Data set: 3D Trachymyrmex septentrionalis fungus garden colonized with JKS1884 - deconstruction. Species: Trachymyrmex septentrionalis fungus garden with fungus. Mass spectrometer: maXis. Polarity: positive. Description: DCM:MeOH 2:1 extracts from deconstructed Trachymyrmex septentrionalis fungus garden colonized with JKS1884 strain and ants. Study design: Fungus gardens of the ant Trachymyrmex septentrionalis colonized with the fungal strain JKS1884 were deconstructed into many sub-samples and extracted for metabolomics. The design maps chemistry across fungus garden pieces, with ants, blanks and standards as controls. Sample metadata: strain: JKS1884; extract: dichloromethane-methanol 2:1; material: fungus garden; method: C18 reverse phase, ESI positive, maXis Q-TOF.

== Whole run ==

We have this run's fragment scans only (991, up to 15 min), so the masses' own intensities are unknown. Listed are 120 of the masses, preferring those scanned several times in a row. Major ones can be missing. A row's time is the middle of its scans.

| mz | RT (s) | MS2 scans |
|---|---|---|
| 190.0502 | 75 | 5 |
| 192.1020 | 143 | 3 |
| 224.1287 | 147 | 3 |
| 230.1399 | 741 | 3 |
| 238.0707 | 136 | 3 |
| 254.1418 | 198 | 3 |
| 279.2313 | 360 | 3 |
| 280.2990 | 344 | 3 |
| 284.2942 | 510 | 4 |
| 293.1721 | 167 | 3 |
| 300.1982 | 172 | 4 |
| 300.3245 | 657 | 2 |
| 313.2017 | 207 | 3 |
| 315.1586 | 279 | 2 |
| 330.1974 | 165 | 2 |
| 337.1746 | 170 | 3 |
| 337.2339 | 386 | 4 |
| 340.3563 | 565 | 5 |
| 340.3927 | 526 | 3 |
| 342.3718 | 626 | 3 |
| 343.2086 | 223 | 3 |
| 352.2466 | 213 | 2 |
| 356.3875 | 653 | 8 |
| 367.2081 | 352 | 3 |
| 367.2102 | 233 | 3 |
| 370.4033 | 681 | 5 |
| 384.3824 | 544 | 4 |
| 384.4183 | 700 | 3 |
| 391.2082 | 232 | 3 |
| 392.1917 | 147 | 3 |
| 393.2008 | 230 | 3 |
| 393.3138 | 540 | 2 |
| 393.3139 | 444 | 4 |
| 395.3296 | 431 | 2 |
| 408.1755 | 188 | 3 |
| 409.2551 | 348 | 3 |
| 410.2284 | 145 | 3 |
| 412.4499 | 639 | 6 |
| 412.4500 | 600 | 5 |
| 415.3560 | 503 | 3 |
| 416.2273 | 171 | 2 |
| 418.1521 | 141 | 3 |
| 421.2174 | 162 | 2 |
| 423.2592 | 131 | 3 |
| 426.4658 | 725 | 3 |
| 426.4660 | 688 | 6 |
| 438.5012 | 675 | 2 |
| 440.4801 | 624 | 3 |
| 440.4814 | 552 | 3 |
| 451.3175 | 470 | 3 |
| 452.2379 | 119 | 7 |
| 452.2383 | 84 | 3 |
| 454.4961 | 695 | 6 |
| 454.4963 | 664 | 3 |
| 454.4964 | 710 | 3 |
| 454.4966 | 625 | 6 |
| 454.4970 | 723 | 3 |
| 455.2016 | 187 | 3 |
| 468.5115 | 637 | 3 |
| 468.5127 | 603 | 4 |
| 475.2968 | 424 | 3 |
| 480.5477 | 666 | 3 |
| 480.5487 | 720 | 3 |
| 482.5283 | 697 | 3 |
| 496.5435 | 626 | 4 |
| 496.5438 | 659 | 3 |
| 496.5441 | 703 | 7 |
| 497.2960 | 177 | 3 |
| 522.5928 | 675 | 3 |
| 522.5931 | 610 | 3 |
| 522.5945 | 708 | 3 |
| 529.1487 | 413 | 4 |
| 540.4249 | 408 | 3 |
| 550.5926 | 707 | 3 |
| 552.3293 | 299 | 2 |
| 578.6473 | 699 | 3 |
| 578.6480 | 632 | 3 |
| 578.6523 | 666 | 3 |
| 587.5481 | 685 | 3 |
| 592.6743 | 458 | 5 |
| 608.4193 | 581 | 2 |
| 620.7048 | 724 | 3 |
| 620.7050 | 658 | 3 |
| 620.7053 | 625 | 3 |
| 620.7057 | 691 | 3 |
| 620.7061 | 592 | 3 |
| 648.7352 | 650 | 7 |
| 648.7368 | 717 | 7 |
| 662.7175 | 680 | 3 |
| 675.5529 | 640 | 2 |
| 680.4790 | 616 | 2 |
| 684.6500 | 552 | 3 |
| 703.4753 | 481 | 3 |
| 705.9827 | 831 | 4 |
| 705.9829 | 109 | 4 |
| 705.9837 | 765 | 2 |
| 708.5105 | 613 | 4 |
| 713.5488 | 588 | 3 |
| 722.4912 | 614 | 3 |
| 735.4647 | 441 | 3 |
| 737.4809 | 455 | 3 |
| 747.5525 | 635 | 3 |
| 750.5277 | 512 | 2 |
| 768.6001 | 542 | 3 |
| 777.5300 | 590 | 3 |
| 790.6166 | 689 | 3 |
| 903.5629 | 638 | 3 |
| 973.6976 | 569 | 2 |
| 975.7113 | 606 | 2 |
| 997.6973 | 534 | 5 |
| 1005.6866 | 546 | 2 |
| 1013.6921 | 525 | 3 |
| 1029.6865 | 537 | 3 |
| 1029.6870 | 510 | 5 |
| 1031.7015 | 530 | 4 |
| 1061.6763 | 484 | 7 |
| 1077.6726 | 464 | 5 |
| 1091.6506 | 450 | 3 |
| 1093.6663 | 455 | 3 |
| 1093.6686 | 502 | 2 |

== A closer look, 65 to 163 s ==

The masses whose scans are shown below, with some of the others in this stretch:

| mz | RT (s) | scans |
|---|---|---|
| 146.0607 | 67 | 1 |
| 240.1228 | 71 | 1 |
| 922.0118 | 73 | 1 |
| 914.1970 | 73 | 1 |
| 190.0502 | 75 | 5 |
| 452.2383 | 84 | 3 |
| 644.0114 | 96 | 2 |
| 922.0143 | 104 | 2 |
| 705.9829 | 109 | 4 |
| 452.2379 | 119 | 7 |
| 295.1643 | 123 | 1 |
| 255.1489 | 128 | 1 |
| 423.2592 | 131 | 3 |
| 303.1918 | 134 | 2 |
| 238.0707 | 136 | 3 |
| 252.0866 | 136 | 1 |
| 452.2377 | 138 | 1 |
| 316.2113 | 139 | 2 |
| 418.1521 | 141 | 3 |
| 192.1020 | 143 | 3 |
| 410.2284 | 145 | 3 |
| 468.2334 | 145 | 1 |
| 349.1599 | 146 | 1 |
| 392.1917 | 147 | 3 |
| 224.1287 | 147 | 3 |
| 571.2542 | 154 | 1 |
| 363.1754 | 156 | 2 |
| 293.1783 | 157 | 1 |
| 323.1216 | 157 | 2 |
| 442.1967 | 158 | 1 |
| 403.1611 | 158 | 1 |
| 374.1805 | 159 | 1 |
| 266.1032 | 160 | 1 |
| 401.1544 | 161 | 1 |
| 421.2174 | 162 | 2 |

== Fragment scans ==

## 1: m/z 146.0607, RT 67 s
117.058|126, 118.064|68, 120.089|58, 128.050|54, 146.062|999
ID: Tentative composition C9H8NO+. This scan alone may not settle the call. Confidence 0.67.
Peak formulas, by exact mass: m/z 117.058 C8H7N+• | m/z 118.064 C8H8N+ (loss of CO) | m/z 128.050 C9H6N+ (loss of H2O) | m/z 146.062 precursor

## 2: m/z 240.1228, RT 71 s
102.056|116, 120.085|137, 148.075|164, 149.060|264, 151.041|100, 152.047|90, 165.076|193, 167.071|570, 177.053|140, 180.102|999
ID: Ion formula C12H18NO4+; adduct and structure open. Confidence 0.95.
Peak formulas, by exact mass: m/z 102.056 C4H8NO2+ | m/z 149.060 C9H9O2+ (loss of C3H9NO2) | m/z 167.071 C9H11O3+ (loss of C3H7NO) | m/z 180.102 C10H14NO2+ (loss of C2H4O2)

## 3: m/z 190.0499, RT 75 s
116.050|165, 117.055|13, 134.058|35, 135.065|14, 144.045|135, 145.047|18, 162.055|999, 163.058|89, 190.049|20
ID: Likely Kynurenic acid, O=C(O)c1cc(=O)c2ccccc2[nH]1 (C10H7NO3, [M+H]+). Confidence 0.80.
Candidates for C10H7NO3 [M+H]+, with the chance of each: Kynurenic acid, O=C(O)c1cc(=O)c2ccccc2[nH]1, p=0.80 | 8-hydroxy-2-quinolinecarboxylic acid, O=C(O)c1ccc2cccc(O)c2n1, p=0.05 | not listed, p=0.15
Peak formulas, by exact mass: m/z 116.050 C8H6N+ (loss of C2H2O3) | m/z 144.045 C9H6NO+ (loss of CH2O2) | m/z 162.055 C9H8NO2+ (loss of CO) | m/z 190.049 precursor

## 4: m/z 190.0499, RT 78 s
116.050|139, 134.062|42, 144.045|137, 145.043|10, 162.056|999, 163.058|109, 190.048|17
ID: Likely Kynurenic acid, O=C(O)c1cc(=O)c2ccccc2[nH]1 (C10H7NO3, [M+H]+). Confidence 0.80.
Candidates for C10H7NO3 [M+H]+, with the chance of each: Kynurenic acid, O=C(O)c1cc(=O)c2ccccc2[nH]1, p=0.80 | 8-hydroxy-2-quinolinecarboxylic acid, O=C(O)c1ccc2cccc(O)c2n1, p=0.05 | not listed, p=0.15
Peak formulas, by exact mass: m/z 116.050 C8H6N+ (loss of C2H2O3) | m/z 144.045 C9H6NO+ (loss of CH2O2) | m/z 162.056 C9H8NO2+ (loss of CO)

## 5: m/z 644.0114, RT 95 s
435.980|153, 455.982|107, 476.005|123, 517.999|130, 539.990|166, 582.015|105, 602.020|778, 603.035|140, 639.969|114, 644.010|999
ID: Formula: undetermined. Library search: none.

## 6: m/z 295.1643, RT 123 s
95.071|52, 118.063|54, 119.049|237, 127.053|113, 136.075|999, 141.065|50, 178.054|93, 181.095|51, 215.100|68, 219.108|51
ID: [M+H]+ of C15H22N2O4; a weak lead is H-Tyr-Ile-OH, CCC(C)C(NC(=O)C(N)Cc1ccc(O)cc1)C(=O)O or something close to it. Confidence 0.51. Likely class: Carboxylic acids and derivatives.
Peak formulas, by exact mass: m/z 119.049 C8H7O+ | m/z 136.075 C8H10NO+

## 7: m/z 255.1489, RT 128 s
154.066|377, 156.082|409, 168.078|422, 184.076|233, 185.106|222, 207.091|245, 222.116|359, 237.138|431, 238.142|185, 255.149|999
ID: Low-mass fragments fit 156.082 C11H10N+. Formula: undetermined. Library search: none.

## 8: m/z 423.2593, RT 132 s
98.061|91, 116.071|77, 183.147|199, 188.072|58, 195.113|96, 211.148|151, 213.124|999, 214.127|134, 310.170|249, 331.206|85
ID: C21H35N4O5+; most likely C21H34N4O5 as [M+H]+. No structure assigned. Confidence 0.96.
Candidates for C21H34N4O5 [M+H]+, with the chance of each: CC(C)CC(N)C(=O)N1CCCC1C(=O)N1CCCC1C(=O)N1CCCC1C(=O)O (in silico), p=0.10 | CCC(C)C(N)C(=O)N1CCCC1C(=O)N1CCCC1C(=O)N1CCCC1C(=O)O (in silico), p=0.09 | not listed, p=0.81
Peak formulas, by exact mass: m/z 98.061 C5H8NO+ | m/z 116.071 C5H10NO2+ | m/z 188.072 C11H10NO2+ | m/z 195.113 C10H15N2O2+ | m/z 211.148 C16H19+ | m/z 213.124 C10H17N2O3+

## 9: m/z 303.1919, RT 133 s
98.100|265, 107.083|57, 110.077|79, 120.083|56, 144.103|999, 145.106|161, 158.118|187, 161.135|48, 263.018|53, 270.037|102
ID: C14H27N2O5+; most likely C14H26N2O5 as [M+H]+. No structure assigned. This scan alone may not settle the call. Confidence 0.79.
Peak formulas, by exact mass: m/z 144.103 C7H14NO2+ | m/z 158.118 C8H16NO2+

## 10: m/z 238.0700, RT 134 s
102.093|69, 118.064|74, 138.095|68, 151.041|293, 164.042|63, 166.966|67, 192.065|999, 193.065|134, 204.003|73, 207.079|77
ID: C11H12NO5+; most likely C11H11NO5 as [M+H]+. No structure assigned. This scan alone may not settle the call. Confidence 0.92.
Candidates for C11H11NO5 [M+H]+, with the chance of each: CC(C(=O)O)N1Cc2c(O)cc(O)cc2C1=O (in silico), p=0.17 | not listed, p=0.83
Peak formulas, by exact mass: m/z 192.065 C10H10NO3+ (loss of CH2O2)

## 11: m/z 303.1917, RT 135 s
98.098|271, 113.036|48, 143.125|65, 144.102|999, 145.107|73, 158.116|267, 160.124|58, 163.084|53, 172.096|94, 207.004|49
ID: C14H27N2O5+; most likely C14H26N2O5 as [M+H]+. No structure assigned. This scan alone may not settle the call. Confidence 0.80.
Peak formulas, by exact mass: m/z 144.102 C7H14NO2+

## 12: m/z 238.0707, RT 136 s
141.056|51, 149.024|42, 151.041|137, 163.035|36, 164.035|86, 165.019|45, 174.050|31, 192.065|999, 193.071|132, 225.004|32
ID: C11H12NO5+; most likely C11H11NO5 as [M+H]+. No structure assigned. This scan alone may not settle the call. Confidence 0.90.
Peak formulas, by exact mass: m/z 141.056 C7H9O3+ (loss of C4H3NO2) | m/z 149.024 C8H5O3+ (loss of C3H7NO2) | m/z 164.035 C8H6NO3+ (loss of C3H6O2) | m/z 165.019 C8H5O4+ (loss of C3H7NO) | m/z 192.065 C10H10NO3+ (loss of CH2O2)

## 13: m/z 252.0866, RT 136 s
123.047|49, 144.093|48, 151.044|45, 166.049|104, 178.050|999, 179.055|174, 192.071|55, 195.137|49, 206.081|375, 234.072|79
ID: Tentative composition C12H14NO5+. This scan alone may not settle the call. Confidence 0.81.
Peak formulas, by exact mass: m/z 178.050 C9H8NO3+ (loss of C3H6O2) | m/z 206.081 C11H12NO3+ (loss of CH2O2)

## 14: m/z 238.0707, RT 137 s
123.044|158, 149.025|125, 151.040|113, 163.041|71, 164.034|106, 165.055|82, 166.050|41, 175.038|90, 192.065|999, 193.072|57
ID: C11H12NO5+; most likely C11H11NO5 as [M+H]+. No structure assigned. This scan alone may not settle the call. Confidence 0.90.
Peak formulas, by exact mass: m/z 123.044 C7H7O2+ | m/z 149.025 C8H5O3+ (loss of C3H7NO2) | m/z 151.040 C8H7O3+ (loss of C3H5NO2) | m/z 164.034 C8H6NO3+ (loss of C3H6O2) | m/z 165.055 C9H9O3+ (loss of C2H3NO2) | m/z 166.050 C8H8NO3+ (loss of C3H4O2) | m/z 192.065 C10H10NO3+ (loss of CH2O2)

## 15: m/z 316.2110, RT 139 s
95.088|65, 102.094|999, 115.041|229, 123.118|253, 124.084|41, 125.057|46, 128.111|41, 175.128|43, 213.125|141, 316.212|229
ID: Tentative composition C16H30NO5+. Much of the strong signal is not assigned to this ion.

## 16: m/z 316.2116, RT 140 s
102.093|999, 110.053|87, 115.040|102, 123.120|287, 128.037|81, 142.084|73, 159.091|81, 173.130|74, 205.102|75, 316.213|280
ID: Ion formula C16H30NO5+; adduct and structure open. This scan alone may not settle the call.

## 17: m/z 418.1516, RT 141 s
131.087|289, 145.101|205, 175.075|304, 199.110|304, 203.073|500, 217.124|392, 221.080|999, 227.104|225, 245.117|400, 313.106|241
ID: Low-mass fragments fit 145.101 C11H13+. Formula: undetermined. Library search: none.

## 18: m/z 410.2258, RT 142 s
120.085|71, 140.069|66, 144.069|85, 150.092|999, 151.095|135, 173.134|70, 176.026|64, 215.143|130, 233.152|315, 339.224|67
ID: Low-mass fragments fit 150.092 C9H12NO+. Formula: undetermined. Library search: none.

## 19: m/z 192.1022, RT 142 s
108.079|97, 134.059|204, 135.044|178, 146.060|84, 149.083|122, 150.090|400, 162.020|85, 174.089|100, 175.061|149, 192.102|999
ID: Ion formula C11H14NO2+; adduct and structure open.

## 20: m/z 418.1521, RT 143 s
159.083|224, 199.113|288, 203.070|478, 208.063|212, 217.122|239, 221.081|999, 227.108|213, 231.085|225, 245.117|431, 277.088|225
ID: Formula: undetermined. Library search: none.

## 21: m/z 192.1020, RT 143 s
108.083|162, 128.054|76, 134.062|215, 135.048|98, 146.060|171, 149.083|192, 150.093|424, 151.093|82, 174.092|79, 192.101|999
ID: Ion formula C11H14NO2+; adduct and structure open. This scan alone may not settle the call.

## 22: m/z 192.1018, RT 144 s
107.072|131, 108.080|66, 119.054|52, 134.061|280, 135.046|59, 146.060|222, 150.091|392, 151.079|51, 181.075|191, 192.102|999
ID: Ion formula C11H14NO2+; adduct and structure open. This scan alone may not settle the call. Confidence 0.97.
Peak formulas, by exact mass: m/z 134.061 C8H8NO+ (loss of C3H6O) | m/z 146.060 C9H8NO+ (loss of C2H6O) | m/z 150.091 C9H12NO+ (loss of C2H2O) | m/z 192.102 precursor

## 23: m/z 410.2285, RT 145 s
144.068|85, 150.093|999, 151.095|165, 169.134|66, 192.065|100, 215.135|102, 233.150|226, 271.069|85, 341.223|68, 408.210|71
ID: Tentative composition C20H32N3O6+. This scan alone may not settle the call. Much of the strong signal is not assigned to this ion.

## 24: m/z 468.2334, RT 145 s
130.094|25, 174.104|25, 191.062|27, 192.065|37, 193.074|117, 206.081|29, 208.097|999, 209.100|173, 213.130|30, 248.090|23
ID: Tentative formulas, best first: C23H38N3O3S2+, score 0.09. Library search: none.

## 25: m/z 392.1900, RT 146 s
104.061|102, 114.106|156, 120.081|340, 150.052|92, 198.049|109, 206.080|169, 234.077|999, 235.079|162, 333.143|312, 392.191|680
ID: C18H26N5O5+; most likely C18H25N5O5 as [M+H]+. No structure assigned. This scan alone may not settle the call. Confidence 0.76.
Candidates for C18H25N5O5 [M+H]+, with the chance of each: Estatin A, N=C(N)NCCCCNC(=O)C(Cc1ccccc1)NC(=O)C1OC1C(=O)O, p=0.31 | NCCCCN=C(N)NC(=O)C(Cc1ccccc1)NC(=O)C1OC1C(=O)O, p=0.10 | not listed, p=0.59
Peak formulas, by exact mass: m/z 104.061 C8H8+• | m/z 120.081 C8H10N+ | m/z 206.080 C9H10N4O2+• | m/z 234.077 C12H12NO4+ | m/z 392.191 precursor

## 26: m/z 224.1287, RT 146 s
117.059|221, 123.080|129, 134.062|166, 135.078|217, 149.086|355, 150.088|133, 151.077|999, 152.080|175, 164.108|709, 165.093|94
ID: Ion formula C12H18NO3+; adduct and structure open. This scan alone may not settle the call. Much of the strong signal is not assigned to this ion.

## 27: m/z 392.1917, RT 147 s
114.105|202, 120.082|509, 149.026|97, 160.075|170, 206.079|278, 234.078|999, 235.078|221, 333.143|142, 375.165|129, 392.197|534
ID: Precursor loses NH3 to 375.165. Low-mass fragments fit 120.082 C8H10N+. Formula: undetermined. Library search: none.

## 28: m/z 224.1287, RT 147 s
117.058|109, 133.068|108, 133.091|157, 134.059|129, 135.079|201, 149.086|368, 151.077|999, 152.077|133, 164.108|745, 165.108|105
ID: Ion formula C12H18NO3+; adduct and structure open. This scan alone may not settle the call. Confidence 0.95.
Peak formulas, by exact mass: m/z 117.058 C8H7N+• | m/z 134.059 C8H8NO+ (loss of C4H10O2) | m/z 151.077 C9H11O2+ (loss of C3H7NO) | m/z 164.108 C10H14NO+ (loss of C2H4O2)

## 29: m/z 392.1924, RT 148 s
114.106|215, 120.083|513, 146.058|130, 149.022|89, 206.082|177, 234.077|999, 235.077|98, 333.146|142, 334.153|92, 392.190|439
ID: C18H26N5O5+; most likely C18H25N5O5 as [M+H]+. No structure assigned. Confidence 0.81.
Candidates for C18H25N5O5 [M+H]+, with the chance of each: Estatin A, N=C(N)NCCCCNC(=O)C(Cc1ccccc1)NC(=O)C1OC1C(=O)O, p=0.43 | NCCCCN=C(N)NC(=O)C(Cc1ccccc1)NC(=O)C1OC1C(=O)O, p=0.14 | not listed, p=0.43
Peak formulas, by exact mass: m/z 206.082 C11H12NO3+ | m/z 234.077 C12H12NO4+ | m/z 333.146 C17H21N2O5+ (loss of CH5N3) | m/z 334.153 C15H20N5O4+ (loss of C3H6O) | m/z 392.190 precursor

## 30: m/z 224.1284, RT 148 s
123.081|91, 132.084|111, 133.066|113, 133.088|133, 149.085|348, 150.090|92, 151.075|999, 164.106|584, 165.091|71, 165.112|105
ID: Tentative composition C12H18NO3+. Confidence 0.80.
Peak formulas, by exact mass: m/z 123.081 C8H11O+ | m/z 149.085 C9H11NO+• | m/z 151.075 C9H11O2+ (loss of C3H7NO) | m/z 164.106 C10H14NO+ (loss of C2H4O2) | m/z 165.091 C10H13O2+ (loss of C2H5NO)

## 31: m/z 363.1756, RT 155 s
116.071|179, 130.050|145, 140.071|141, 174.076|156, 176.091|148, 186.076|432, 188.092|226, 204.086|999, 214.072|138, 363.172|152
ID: Tentative composition C15H27N2O8+. Confidence 0.57.
Peak formulas, by exact mass: m/z 116.071 C5H10NO2+ | m/z 130.050 C5H8NO3+ | m/z 140.071 C7H10NO2+ | m/z 174.076 C7H12NO4+ | m/z 176.091 C7H14NO4+ | m/z 186.076 C8H12NO4+ | m/z 188.092 C8H14NO4+ | m/z 214.072 C9H12NO5+

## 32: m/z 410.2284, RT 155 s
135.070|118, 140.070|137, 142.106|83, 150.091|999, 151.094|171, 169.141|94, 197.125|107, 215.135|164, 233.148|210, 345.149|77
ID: Tentative composition C20H32N3O6+. Confidence 0.58.
Peak formulas, by exact mass: m/z 140.070 C7H10NO2+ | m/z 150.091 C9H12NO+

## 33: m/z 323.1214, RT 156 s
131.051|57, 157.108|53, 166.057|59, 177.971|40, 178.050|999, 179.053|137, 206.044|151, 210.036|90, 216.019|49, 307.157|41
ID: Tentative composition C15H19N2O6+. This scan alone may not settle the call. Confidence 0.51.
Peak formulas, by exact mass: m/z 178.050 C9H8NO3+ | m/z 206.044 C10H8NO4+

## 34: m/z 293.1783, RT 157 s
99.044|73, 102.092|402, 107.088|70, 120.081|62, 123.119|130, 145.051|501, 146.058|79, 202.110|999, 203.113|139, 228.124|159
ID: Low-mass fragments fit 120.081 C8H10N+. Formula: undetermined. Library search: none.

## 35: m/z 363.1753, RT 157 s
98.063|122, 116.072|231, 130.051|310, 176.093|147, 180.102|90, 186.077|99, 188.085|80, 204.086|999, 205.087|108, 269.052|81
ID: Tentative composition C15H27N2O8+. This scan alone may not settle the call. Confidence 0.81.
Peak formulas, by exact mass: m/z 116.072 C5H10NO2+ | m/z 130.051 C5H8NO3+ | m/z 180.102 C10H14NO2+ | m/z 186.077 C8H12NO4+ | m/z 204.086 C8H14NO5+

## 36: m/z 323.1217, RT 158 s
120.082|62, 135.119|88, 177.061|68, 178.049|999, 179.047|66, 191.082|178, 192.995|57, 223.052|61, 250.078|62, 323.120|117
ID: Tentative composition C15H19N2O6+. This scan alone may not settle the call. Confidence 0.69.
Peak formulas, by exact mass: m/z 120.082 C8H10N+ | m/z 178.049 C9H8NO3+ | m/z 191.082 C10H11N2O2+

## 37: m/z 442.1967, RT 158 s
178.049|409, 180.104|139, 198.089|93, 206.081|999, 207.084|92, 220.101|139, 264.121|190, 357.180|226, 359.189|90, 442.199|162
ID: Tentative composition C23H28N3O6+. This scan alone may not settle the call. Confidence 0.77.
Peak formulas, by exact mass: m/z 206.081 C11H12NO3+ | m/z 220.101 C15H12N2+• | m/z 264.121 C9H18N3O6+ | m/z 357.180 C20H25N2O4+ (loss of C3H3NO2) | m/z 442.199 precursor

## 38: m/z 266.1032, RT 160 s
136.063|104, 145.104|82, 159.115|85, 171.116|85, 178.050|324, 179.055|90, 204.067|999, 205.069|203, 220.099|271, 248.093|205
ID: Tentative composition C13H16NO5+. This scan alone may not settle the call.

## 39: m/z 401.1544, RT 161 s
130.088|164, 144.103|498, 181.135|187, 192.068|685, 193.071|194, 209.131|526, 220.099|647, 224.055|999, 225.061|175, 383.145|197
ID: Precursor loses H2O to 383.145. Formula: undetermined. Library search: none.

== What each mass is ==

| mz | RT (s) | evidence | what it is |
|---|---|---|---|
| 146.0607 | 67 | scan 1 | tentatively C9H8NO+ |
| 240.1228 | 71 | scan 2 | C12H18NO4+ |
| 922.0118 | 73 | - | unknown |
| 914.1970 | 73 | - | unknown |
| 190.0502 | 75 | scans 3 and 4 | likely Kynurenic acid, C10H7NO3 [M+H]+ |
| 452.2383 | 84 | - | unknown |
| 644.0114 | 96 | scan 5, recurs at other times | unknown (perhaps background, or a peak's tail) |
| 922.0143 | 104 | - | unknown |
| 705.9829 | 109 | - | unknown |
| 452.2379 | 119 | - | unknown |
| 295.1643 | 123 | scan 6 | tentatively H-Tyr-Ile-OH or an isomer, C15H22N2O4 [M+H]+ |
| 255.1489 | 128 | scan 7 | unknown |
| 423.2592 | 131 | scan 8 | probably C21H34N4O5 [M+H]+ |
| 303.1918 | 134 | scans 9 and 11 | probably C14H26N2O5 [M+H]+ |
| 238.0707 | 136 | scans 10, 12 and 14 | probably C11H11NO5 [M+H]+ |
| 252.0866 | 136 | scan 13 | tentatively C12H14NO5+ |
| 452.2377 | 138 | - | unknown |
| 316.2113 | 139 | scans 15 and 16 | tentatively C16H30NO5+ (the spectrum may be mixed) |
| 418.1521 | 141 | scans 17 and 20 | unknown |
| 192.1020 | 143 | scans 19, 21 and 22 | probably C11H14NO2+ |
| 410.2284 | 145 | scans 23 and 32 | tentatively C20H32N3O6+ (the spectrum may be mixed) |
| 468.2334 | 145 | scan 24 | unknown |
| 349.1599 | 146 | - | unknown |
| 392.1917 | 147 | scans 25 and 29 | probably C18H25N5O5 [M+H]+ |
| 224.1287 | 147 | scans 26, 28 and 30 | probably C12H18NO3+ (the spectrum may be mixed) |
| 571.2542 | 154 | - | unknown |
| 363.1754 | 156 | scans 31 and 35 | tentatively C15H27N2O8+ |
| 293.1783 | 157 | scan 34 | unknown |
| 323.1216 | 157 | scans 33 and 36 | tentatively C15H19N2O6+ |
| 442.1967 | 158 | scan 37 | tentatively C23H28N3O6+ |
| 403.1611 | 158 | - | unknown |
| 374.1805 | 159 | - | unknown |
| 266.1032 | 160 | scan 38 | tentatively C13H16NO5+ |
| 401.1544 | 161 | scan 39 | unknown |
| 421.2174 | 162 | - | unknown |